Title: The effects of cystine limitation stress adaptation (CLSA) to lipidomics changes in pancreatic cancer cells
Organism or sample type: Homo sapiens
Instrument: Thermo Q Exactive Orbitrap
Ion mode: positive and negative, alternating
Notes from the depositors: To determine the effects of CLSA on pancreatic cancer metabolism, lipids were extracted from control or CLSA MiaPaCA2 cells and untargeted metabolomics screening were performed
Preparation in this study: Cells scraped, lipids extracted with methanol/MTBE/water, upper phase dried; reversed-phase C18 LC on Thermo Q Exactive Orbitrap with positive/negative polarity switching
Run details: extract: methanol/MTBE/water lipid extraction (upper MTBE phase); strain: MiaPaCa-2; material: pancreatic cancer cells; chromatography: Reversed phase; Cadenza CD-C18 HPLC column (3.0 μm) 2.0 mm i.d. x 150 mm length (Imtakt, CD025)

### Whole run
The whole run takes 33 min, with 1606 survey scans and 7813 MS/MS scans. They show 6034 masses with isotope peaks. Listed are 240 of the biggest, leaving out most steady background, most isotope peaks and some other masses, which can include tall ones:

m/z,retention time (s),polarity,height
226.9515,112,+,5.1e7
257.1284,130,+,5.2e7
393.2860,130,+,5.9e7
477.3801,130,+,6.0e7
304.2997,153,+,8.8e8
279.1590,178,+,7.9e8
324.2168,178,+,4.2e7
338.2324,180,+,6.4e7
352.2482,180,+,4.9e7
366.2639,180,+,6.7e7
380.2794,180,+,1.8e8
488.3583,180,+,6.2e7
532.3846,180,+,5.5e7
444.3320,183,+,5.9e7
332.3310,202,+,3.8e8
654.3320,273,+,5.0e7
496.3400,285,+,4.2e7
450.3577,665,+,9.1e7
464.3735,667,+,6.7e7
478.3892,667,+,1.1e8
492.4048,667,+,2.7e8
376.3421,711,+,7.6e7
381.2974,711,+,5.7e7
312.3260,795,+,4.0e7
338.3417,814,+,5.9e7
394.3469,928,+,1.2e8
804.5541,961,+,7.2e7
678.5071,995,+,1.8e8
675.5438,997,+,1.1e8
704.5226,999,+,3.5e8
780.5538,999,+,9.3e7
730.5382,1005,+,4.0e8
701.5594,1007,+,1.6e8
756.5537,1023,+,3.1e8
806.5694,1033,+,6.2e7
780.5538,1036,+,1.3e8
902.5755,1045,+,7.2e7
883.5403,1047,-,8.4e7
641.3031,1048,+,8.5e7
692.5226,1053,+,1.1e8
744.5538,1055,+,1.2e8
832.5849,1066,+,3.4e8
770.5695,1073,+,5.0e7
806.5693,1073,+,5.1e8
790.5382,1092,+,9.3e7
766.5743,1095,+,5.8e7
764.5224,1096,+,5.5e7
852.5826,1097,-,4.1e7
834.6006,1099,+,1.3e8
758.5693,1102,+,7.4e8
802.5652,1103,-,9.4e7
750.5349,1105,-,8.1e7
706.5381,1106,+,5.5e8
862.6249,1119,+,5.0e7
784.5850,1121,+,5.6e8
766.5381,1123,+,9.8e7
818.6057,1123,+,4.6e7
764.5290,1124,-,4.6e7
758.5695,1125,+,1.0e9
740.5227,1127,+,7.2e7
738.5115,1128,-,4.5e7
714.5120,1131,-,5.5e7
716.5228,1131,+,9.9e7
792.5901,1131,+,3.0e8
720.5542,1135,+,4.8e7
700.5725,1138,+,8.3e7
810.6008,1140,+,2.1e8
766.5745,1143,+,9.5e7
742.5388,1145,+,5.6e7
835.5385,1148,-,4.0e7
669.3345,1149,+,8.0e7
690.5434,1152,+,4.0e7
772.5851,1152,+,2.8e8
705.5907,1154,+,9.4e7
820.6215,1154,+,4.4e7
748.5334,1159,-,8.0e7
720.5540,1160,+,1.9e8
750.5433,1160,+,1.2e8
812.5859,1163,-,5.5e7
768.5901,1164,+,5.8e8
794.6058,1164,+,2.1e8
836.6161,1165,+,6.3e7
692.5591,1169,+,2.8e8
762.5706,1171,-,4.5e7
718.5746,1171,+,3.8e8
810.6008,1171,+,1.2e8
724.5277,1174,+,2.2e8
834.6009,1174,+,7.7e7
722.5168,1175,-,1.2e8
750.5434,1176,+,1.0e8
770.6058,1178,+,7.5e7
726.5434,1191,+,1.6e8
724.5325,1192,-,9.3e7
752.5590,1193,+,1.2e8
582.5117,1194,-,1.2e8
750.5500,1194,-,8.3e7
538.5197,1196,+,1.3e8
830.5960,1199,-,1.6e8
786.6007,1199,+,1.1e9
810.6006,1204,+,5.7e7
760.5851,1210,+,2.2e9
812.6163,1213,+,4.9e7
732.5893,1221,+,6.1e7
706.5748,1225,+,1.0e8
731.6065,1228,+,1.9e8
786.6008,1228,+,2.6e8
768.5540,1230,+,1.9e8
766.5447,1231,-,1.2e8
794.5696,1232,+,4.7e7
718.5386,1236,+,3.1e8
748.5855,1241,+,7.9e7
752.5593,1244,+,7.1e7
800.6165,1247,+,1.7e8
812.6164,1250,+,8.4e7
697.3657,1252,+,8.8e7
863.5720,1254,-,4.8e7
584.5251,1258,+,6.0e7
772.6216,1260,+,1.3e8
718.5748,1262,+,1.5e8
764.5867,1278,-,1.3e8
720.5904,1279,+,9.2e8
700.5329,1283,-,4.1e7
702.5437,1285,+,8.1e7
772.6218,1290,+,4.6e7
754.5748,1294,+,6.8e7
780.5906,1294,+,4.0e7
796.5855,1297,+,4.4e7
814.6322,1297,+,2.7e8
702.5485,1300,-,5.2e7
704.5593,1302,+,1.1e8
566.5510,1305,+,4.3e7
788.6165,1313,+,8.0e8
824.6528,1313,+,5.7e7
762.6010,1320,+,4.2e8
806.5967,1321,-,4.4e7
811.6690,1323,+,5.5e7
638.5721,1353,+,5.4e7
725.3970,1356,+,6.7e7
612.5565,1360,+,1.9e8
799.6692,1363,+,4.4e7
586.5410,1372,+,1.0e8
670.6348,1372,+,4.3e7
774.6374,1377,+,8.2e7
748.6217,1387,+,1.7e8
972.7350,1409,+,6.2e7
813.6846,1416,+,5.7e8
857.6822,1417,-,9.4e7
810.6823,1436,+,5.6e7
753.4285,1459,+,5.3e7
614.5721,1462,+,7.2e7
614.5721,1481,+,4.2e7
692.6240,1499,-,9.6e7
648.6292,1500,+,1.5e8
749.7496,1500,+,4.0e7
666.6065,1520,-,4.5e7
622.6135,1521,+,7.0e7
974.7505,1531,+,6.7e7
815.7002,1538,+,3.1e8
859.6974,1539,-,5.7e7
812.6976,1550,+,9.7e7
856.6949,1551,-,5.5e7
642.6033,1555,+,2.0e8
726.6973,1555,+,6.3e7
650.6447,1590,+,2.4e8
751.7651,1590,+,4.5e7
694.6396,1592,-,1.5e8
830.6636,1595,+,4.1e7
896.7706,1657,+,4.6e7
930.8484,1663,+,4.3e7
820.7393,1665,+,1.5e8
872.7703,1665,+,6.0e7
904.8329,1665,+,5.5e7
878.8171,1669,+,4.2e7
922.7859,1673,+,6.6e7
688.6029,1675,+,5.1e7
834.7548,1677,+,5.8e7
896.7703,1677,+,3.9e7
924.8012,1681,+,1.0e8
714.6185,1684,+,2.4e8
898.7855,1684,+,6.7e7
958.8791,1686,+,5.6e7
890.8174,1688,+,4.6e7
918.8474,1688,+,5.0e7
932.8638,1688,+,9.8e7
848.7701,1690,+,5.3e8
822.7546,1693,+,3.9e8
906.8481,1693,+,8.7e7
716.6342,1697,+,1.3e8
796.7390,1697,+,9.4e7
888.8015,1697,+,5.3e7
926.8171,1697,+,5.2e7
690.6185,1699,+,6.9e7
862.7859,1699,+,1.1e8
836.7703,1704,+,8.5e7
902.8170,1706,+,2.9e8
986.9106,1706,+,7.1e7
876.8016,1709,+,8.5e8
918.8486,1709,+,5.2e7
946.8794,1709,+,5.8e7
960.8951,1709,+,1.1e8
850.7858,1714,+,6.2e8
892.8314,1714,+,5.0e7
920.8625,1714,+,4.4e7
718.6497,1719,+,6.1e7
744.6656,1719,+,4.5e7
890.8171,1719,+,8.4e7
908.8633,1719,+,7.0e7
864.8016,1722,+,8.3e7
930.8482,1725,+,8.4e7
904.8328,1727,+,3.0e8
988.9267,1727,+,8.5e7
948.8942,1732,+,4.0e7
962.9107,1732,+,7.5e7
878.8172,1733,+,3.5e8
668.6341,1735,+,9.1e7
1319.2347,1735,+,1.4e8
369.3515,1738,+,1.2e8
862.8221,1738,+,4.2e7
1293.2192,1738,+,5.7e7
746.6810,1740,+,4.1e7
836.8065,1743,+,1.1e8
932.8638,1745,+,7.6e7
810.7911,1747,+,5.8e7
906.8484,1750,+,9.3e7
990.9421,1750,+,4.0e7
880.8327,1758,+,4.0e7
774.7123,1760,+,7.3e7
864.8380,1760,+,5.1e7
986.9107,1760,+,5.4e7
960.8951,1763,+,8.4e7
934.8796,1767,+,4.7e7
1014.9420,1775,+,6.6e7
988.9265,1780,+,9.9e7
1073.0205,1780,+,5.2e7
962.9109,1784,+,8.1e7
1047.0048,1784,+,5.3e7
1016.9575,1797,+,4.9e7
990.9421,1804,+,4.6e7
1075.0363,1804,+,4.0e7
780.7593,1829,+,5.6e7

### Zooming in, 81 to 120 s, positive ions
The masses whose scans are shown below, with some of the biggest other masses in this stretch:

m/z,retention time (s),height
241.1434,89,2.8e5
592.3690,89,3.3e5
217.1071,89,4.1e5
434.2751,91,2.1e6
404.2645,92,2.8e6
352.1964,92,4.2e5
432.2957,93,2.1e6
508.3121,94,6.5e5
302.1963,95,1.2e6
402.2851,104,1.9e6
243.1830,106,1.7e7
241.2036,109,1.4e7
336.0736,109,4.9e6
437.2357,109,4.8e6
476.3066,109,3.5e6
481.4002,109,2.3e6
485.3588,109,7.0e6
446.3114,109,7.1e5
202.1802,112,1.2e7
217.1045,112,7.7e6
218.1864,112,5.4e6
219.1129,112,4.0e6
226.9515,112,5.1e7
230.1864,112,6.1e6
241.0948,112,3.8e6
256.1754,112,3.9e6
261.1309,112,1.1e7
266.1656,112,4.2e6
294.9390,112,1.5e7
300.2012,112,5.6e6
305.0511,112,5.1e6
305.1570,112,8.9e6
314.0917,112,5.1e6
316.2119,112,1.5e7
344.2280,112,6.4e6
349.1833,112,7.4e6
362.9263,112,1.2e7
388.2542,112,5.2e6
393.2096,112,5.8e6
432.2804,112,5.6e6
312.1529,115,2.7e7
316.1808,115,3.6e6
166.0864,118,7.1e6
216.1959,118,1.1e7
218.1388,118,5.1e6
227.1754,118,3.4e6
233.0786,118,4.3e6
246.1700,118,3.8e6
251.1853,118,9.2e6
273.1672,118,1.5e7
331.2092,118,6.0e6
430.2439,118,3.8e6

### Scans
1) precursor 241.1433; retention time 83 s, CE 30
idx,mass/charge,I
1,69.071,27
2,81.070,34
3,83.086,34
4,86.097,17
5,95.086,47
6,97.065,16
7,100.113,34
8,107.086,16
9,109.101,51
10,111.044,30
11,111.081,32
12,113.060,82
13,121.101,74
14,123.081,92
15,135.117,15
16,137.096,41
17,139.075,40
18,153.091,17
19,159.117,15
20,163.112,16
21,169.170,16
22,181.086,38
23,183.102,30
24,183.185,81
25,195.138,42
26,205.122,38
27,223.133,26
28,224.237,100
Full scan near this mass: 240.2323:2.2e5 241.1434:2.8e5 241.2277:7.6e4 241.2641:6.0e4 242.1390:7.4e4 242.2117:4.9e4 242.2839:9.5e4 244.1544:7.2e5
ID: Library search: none. No formula scored well. Precursor loses 2 H2O to 205.122, CH2O2 to 195.138, C5H8O4 to 109.101, C6H10O4 to 95.086. By mass alone: 163.112 C11H15O+, 137.096 C9H13O+, 135.117 C10H15+, 123.081 C8H11O+, 121.101 C9H13+, 113.060 C6H9O2+, 111.081 C7H11O+, 111.044 C6H7O2+, 109.101 C8H13+, 107.086 C8H11+, 100.113 C6H14N+, 97.065 C6H9O+, 95.086 C7H11+, 86.097 C5H12N+, 83.086 C6H11+, 81.070 C6H9+, 69.071 C5H9+. Commonly read as 86.097 (leucine or isoleucine immonium), though other structures fit.

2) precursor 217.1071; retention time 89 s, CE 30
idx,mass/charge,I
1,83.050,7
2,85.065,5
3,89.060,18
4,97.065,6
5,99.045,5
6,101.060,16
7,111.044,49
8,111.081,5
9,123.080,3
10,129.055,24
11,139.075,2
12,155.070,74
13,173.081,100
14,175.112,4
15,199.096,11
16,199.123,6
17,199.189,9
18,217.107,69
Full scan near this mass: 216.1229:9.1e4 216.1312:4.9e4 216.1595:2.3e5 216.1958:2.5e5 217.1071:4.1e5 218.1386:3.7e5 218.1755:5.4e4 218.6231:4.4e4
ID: Tentatively Lactone G (AA-DEG), O=C1CCCCC(=O)OCCOCCO1 or a related isomer (C10H16O5, [M+H]+). (p = 0.60).
Ranked candidates for C10H16O5 [M+H]+:
0.30 Lactone G (AA-DEG), O=C1CCCCC(=O)OCCOCCO1
0.70 none of these
Assigned peaks:
217.107: C10H17O5+ precursor
199.096: C10H15O4+
173.081: C8H13O4+
155.070: C8H11O3+
129.055: C6H9O3+
111.081: C7H11O+
111.044: C6H7O2+
101.060: C5H9O2+
99.045: C5H7O2+
97.065: C6H9O+
89.060: C4H9O2+
85.065: C5H9O+
83.050: C5H7O+

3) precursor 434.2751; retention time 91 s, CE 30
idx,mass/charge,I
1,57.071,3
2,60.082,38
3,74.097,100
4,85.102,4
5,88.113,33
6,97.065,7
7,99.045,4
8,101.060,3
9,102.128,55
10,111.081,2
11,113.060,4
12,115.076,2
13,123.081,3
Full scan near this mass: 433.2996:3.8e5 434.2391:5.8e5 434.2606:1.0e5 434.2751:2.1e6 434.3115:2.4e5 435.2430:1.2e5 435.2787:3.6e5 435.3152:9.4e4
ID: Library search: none. No formula scored well. By mass alone: 102.128 C6H16N+, 97.065 C6H9O+, 88.113 C5H14N+, 74.097 C4H12N+.

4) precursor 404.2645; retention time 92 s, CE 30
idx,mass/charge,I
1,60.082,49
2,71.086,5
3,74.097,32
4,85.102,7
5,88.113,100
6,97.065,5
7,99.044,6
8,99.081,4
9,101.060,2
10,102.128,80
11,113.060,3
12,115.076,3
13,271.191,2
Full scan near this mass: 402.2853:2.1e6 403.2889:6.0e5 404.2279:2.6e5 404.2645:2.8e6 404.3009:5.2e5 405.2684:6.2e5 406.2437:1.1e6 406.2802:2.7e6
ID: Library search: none. No formula scored well. By mass alone: 102.128 C6H16N+, 99.044 C5H7O2+, 97.065 C6H9O+, 88.113 C5H14N+, 85.102 C6H13+, 74.097 C4H12N+, 71.086 C5H11+.

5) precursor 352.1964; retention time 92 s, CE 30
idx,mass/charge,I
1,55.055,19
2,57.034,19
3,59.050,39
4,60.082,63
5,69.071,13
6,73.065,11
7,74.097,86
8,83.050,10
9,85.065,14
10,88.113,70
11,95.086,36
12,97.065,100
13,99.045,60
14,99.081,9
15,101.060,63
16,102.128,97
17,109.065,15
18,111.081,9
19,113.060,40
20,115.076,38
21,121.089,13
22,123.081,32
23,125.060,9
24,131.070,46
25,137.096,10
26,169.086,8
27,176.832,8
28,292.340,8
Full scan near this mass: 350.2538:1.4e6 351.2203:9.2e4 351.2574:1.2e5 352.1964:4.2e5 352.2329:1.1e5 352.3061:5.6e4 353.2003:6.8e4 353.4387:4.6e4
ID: Ion formula probably C15H30NO8+. (p = 0.78).
Assigned peaks:
169.086: C9H13O3+
137.096: C9H13O+
131.070: C6H11O3+
125.060: C7H9O2+
123.081: C8H11O+
115.076: C6H11O2+
113.060: C6H9O2+
111.081: C7H11O+
109.065: C7H9O+
101.060: C5H9O2+
99.081: C6H11O+
99.045: C5H7O2+
97.065: C6H9O+
95.086: C7H11+
85.065: C5H9O+
83.050: C5H7O+
73.065: C4H9O+
69.071: C5H9+
59.050: C3H7O+
57.034: C3H5O+
55.055: C4H7+

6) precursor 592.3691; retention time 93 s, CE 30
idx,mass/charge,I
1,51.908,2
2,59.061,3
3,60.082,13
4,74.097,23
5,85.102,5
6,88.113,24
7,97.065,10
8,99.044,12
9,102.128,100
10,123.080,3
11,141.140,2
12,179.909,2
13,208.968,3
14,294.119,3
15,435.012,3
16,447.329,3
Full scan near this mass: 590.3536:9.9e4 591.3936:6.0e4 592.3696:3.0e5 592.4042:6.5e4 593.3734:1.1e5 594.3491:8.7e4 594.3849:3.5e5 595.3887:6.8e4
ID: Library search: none. Candidate ion formulas, none certain: C29H54NO11+ 0.66. Under C29H54NO11+: assigned product ions: 99.044 C5H7O2+, 97.065 C6H9O+, 85.102 C6H13+.

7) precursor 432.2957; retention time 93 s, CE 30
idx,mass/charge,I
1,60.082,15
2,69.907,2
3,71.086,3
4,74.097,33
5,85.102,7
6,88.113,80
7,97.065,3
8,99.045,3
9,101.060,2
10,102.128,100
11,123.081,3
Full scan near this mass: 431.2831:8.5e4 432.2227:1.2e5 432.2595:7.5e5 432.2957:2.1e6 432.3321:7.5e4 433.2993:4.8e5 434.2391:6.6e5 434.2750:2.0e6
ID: Ion formula probably C22H42NO7+. (p = 0.50).
Assigned peaks:
85.102: C6H13+

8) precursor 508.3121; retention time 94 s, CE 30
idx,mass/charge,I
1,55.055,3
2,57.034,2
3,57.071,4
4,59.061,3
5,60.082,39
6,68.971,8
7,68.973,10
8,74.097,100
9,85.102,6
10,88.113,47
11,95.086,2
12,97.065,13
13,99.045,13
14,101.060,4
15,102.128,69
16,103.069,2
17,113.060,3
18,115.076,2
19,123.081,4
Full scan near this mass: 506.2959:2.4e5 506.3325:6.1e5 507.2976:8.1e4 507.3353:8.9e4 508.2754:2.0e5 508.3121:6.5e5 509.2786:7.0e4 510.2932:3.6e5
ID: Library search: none. Candidate ion formulas, none certain: C24H46NO10+ 0.70. Under C24H46NO10+: assigned ions: 101.060 C5H9O2+, 99.045 C5H7O2+, 97.065 C6H9O+, 85.102 C6H13+.

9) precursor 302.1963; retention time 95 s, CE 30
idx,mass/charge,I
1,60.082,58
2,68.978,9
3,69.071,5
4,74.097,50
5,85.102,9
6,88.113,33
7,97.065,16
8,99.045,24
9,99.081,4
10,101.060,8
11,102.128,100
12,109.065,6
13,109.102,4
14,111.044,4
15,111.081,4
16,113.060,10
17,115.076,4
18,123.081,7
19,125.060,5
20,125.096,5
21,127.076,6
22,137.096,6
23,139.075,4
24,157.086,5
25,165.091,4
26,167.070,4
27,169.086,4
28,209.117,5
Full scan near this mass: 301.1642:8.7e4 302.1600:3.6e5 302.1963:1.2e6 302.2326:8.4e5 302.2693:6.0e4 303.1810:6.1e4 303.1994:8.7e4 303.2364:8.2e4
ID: Ion formula C15H28NO5+; adduct and structure open. (p = 0.92).
Assigned peaks:
209.117: C12H17O3+
169.086: C9H13O3+
165.091: C10H13O2+
157.086: C8H13O3+
139.075: C8H11O2+
137.096: C9H13O+
127.076: C7H11O2+
125.096: C8H13O+
125.060: C7H9O2+
123.081: C8H11O+
113.060: C6H9O2+
111.081: C7H11O+
111.044: C6H7O2+
109.065: C7H9O+
101.060: C5H9O2+
99.045: C5H7O2+
97.065: C6H9O+
85.102: C6H13+
69.071: C5H9+

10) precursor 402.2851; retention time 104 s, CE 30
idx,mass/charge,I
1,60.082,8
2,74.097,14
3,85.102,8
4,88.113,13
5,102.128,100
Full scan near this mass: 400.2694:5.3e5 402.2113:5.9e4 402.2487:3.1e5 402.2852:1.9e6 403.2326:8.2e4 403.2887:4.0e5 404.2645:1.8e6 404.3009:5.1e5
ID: Ion formula probably C21H40NO6+. (p = 0.72).
Assigned peaks:
102.128: C6H16N+
88.113: C5H14N+
85.102: C6H13+
74.097: C4H12N+
60.082: C3H10N+

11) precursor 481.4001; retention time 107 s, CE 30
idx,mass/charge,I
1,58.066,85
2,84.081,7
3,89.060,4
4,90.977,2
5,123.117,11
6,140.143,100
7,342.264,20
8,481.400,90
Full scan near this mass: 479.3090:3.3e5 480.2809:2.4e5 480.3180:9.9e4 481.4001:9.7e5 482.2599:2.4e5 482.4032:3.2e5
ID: Neutral formula C28H52N2O4 ([M+H]+); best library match Bis(2,2,6,6-tetramethyl-4-piperidyl)sebacate, SMILES CC1(C)CC(OC(=O)CCCCCCCCC(=O)OC2CC(C)(C)NC(C)(C)C2)CC(C)(C)N1.
Assigned peaks:
481.400: C28H53N2O4+ precursor
342.264: C19H36NO4+ from *OC(=O)CCCCCCCCC(=O)OC1CC(C)(C)NC(C)(C)C1
140.143: C9H18N+ from *C1CC(C)(C)NC(C)(C)C1
123.117: C9H15+
84.081: C5H10N+ tetrahydropyridinium (piperidine type)
58.066: C3H8N+

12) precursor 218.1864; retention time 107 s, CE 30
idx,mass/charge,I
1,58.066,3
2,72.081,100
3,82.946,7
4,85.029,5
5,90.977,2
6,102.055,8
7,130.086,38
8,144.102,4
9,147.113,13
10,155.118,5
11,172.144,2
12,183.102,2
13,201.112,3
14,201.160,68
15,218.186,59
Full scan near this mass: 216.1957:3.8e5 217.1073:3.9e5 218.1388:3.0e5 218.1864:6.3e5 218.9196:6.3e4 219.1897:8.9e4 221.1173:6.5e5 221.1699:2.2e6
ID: C10H24N3O2+; most likely C10H23N3O2 as [M+H]+. No structure assigned. (p = 0.99).
Ranked candidates for C10H23N3O2 [M+H]+:
0.07 3-hydroxypropionyl spermidine, NCCCNCCCCNC(=O)CCO
0.03 N-[4-(3-aminopropylamino)butyl]-2-hydroxypropanamide, CC(O)C(=O)NCCCCNCCCN (in silico)
0.90 none of these
Assigned peaks:
218.186: C10H24N3O2+ precursor
201.160: C10H21N2O2+
155.118: C8H15N2O+
147.113: C6H15N2O2+
144.102: C7H14NO2+
130.086: C6H12NO2+
102.055: C4H8NO2+
85.029: C4H5O2+
72.081: C4H10N+

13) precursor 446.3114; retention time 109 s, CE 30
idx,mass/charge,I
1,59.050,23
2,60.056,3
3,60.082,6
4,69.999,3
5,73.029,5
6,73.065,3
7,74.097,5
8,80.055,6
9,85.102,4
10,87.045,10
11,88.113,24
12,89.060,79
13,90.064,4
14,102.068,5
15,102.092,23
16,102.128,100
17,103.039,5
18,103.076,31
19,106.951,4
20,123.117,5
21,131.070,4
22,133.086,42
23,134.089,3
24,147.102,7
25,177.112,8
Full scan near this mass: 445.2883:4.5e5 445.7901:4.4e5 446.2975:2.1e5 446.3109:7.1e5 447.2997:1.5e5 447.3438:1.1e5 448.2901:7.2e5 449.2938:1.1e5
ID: Ion formula probably C23H44NO7+. (p = 0.59).
Assigned peaks:
177.112: C8H17O4+
147.102: C7H15O3+
133.086: C6H13O3+
123.117: C9H15+
103.076: C5H11O2+
103.039: C4H7O3+
102.128: C6H16N+
102.092: C5H12NO+
89.060: C4H9O2+
88.113: C5H14N+
87.045: C4H7O2+
85.102: C6H13+
74.097: C4H12N+
73.029: C3H5O2+
60.082: C3H10N+
59.050: C3H7O+

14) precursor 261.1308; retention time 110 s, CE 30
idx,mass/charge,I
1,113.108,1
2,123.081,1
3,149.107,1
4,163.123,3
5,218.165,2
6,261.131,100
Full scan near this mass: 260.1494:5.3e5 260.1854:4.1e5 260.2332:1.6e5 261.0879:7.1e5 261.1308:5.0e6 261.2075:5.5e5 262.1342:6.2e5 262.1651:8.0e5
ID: Ion formula probably C10H22NaO6+. This ion alone may not settle the call.

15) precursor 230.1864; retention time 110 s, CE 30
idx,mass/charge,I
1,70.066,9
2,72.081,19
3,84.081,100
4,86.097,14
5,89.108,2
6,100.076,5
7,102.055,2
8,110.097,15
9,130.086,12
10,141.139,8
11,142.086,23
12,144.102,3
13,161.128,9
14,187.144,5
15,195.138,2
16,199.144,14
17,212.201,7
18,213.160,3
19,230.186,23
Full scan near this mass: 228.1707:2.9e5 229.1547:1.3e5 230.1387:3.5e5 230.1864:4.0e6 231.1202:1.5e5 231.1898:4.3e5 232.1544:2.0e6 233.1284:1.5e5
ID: Ion formula C11H24N3O2+; adduct and structure open. (p = 0.95).
Assigned peaks:
230.186: C11H24N3O2+ precursor
199.144: C10H19N2O2+
187.144: C9H19N2O2+
161.128: C7H17N2O2+
142.086: C7H12NO2+
141.139: C8H17N2+
130.086: C6H12NO2+
110.097: C7H12N+
100.076: C5H10NO+
86.097: C5H12N+
84.081: C5H10N+
72.081: C4H10N+
70.066: C4H8N+

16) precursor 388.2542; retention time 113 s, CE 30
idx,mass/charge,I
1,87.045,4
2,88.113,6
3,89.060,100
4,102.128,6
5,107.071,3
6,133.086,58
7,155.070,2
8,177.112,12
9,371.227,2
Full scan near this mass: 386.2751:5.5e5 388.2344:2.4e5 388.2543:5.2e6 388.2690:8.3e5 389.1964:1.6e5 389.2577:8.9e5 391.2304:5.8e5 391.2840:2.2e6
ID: Best structure, with high confidence: Octaethylene glycol, OCCOCCOCCOCCOCCOCCOCCOCCO (C16H34O9, [M+NH4]+). (p = 0.91). Class: Organooxygen compounds.
Ranked candidates for C16H34O9 [M+NH4]+:
0.91 Octaethylene glycol, OCCOCCOCCOCCOCCOCCOCCOCCO
0.09 none of these
Assigned peaks:
177.112: C8H17O4+ from *CCOCCOCCOCCO
133.086: C6H13O3+ from *CCOCCOCCO
89.060: C4H9O2+ from *CCOCCO

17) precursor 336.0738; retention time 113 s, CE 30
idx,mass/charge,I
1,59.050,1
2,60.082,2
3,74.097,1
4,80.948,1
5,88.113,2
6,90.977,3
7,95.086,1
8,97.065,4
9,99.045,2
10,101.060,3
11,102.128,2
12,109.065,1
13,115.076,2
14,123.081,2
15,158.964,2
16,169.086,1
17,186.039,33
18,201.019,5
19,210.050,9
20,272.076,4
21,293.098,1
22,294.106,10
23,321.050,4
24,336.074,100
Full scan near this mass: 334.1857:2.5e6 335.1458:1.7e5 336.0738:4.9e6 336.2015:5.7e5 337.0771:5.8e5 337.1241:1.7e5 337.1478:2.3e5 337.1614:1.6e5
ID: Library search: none. No formula scored well. By mass alone: 123.081 C8H11O+, 115.076 C6H11O2+, 102.128 C6H16N+, 101.060 C5H9O2+, 99.045 C5H7O2+, 97.065 C6H9O+, 88.113 C5H14N+.

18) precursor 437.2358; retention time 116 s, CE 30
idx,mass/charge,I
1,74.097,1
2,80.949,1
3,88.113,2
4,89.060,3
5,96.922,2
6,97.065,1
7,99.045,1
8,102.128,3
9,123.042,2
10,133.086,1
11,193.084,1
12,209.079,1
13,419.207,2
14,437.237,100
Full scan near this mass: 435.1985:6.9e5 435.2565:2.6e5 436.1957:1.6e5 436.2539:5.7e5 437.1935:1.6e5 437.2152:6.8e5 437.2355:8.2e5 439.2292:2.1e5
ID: Ion formula probably C18H38NaO10+. This ion alone may not settle the call. The spectrum may be mixed.

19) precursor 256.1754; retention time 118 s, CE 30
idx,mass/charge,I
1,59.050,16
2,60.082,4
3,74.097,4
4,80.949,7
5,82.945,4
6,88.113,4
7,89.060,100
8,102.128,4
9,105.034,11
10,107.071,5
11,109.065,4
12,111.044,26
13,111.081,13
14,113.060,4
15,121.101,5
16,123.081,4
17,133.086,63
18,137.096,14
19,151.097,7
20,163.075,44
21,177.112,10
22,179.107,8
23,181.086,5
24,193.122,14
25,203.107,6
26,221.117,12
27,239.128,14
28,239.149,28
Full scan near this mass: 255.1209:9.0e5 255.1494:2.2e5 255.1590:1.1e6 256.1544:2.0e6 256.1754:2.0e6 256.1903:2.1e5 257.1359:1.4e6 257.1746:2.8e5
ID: Tentatively pentaethylene glycol, OCCOCCOCCOCCOCCO (C10H22O6, [M+NH4]+). (p = 0.58) The spectrum may be mixed.
Ranked candidates for C10H22O6 [M+NH4]+:
0.58 pentaethylene glycol, OCCOCCOCCOCCOCCO
0.42 none of these
Assigned peaks:
239.149: C10H23O6+
177.112: C8H17O4+
151.097: C6H15O4+
137.096: C9H13O+
133.086: C6H13O3+
121.101: C9H13+
111.081: C7H11O+
111.044: C6H7O2+
109.065: C7H9O+
107.071: C4H11O3+
105.034: C7H5O+
89.060: C4H9O2+
59.050: C3H7O+

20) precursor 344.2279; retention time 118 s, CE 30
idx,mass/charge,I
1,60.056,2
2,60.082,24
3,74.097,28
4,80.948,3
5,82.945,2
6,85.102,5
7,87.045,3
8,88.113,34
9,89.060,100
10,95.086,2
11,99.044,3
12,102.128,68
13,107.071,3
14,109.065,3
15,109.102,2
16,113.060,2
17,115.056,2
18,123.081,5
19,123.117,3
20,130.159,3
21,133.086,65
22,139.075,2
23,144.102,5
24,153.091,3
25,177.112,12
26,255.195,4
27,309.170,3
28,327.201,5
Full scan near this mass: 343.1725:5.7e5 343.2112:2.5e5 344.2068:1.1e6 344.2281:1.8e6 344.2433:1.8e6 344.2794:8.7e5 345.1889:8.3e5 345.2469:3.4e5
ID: Ion formula probably C14H34NO8+. (p = 0.88) The spectrum may be mixed.
Assigned peaks:
327.201: C14H31O8+
177.112: C8H17O4+
133.086: C6H13O3+
123.081: C8H11O+
89.060: C4H9O2+
85.102: C6H13+

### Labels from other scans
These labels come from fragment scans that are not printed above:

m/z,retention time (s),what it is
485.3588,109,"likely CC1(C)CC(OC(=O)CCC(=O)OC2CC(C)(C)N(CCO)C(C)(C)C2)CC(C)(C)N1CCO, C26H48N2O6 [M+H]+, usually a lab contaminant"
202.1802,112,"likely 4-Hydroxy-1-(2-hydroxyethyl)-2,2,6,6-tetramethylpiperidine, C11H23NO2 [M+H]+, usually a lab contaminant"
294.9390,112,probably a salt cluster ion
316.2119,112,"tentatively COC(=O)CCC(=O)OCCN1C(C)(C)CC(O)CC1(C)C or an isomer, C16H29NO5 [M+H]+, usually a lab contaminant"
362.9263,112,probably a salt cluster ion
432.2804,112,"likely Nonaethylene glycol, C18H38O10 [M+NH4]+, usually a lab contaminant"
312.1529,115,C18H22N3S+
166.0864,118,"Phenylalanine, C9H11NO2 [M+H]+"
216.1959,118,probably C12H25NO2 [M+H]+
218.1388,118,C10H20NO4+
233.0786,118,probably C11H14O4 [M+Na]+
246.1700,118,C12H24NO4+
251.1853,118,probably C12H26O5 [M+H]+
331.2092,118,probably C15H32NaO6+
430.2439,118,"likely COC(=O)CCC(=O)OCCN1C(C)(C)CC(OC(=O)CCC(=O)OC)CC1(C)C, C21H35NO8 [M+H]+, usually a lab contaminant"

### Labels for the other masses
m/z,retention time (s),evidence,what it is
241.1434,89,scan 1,no label
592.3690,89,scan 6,no label
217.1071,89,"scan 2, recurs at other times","tentatively Lactone G (AA-DEG) or an isomer, C10H16O5 [M+H]+, usually a lab contaminant (perhaps background, or a peak's tail)"
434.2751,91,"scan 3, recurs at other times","no label (perhaps background, or a peak's tail)"
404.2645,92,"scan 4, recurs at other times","no label (perhaps background, or a peak's tail)"
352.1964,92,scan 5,tentatively C15H30NO8+
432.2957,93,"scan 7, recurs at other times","tentatively C22H42NO7+ (perhaps background, or a peak's tail)"
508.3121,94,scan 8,no label
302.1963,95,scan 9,C15H28NO5+
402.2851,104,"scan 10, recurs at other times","tentatively C21H40NO6+ (perhaps background, or a peak's tail)"
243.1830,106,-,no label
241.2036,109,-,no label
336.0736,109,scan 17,no label
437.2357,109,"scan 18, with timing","probably [M+Na]+ of the molecule that gives 432.2804 (likely Nonaethylene glycol), usually a lab contaminant"
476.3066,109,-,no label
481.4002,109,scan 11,"putatively Bis(2,2,6,6-tetramethyl-4-piperidyl)sebacate, C28H52N2O4 [M+H]+, usually a lab contaminant"
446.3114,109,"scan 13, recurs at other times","tentatively C23H44NO7+ (perhaps background, or a peak's tail)"
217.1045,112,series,"probably a PEG-type polymer or detergent, in a series 44.026 Da apart in neutral mass"
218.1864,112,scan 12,probably C10H23N3O2 [M+H]+
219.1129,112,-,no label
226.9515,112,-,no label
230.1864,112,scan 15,C11H24N3O2+
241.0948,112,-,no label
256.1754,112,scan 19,"tentatively pentaethylene glycol, C10H22O6 [M+NH4]+ (the spectrum may be mixed), usually a lab contaminant"
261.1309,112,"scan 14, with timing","probably [M+Na]+ of the molecule that gives 256.1754 (tentatively pentaethylene glycol), usually a lab contaminant"
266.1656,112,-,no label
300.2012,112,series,"probably a PEG-type polymer or detergent, in a series 44.026 Da apart in neutral mass"
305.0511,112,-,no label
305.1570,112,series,"probably a PEG-type polymer or detergent, in a series 44.026 Da apart in neutral mass"
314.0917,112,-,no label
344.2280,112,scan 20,"tentatively C14H34NO8+ (the spectrum may be mixed), in a PEG-type series, so probably a contaminant"
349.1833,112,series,"probably a PEG-type polymer or detergent, in a series 44.026 Da apart in neutral mass"
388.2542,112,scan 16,"Octaethylene glycol, C16H34O9 [M+NH4]+, usually a lab contaminant"
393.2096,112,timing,"probably [M+Na]+ of the molecule that gives 388.2542 (Octaethylene glycol), usually a lab contaminant"
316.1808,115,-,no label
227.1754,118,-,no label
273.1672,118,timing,probably [M+Na]+ of the molecule that gives 251.1853 (C12H26O5)

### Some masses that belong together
- At 112 s, 2 masses probably come from one molecule, Octaethylene glycol (C16H34O9), usually a lab contaminant: 388.2542 [M+NH4]+ and 393.2096 [M+Na]+.
- At 112 s, 2 masses probably come from one molecule, likely Nonaethylene glycol (C18H38O10), usually a lab contaminant: 432.2804 [M+NH4]+ and 437.2357 [M+Na]+.
- At 112 s, 2 masses probably come from one molecule, tentatively pentaethylene glycol (C10H22O6), usually a lab contaminant: 256.1754 [M+NH4]+ and 261.1309 [M+Na]+.
- At 118 s, 2 masses probably come from one molecule, C12H26O5: 251.1853 [M+H]+ and 273.1672 [M+Na]+.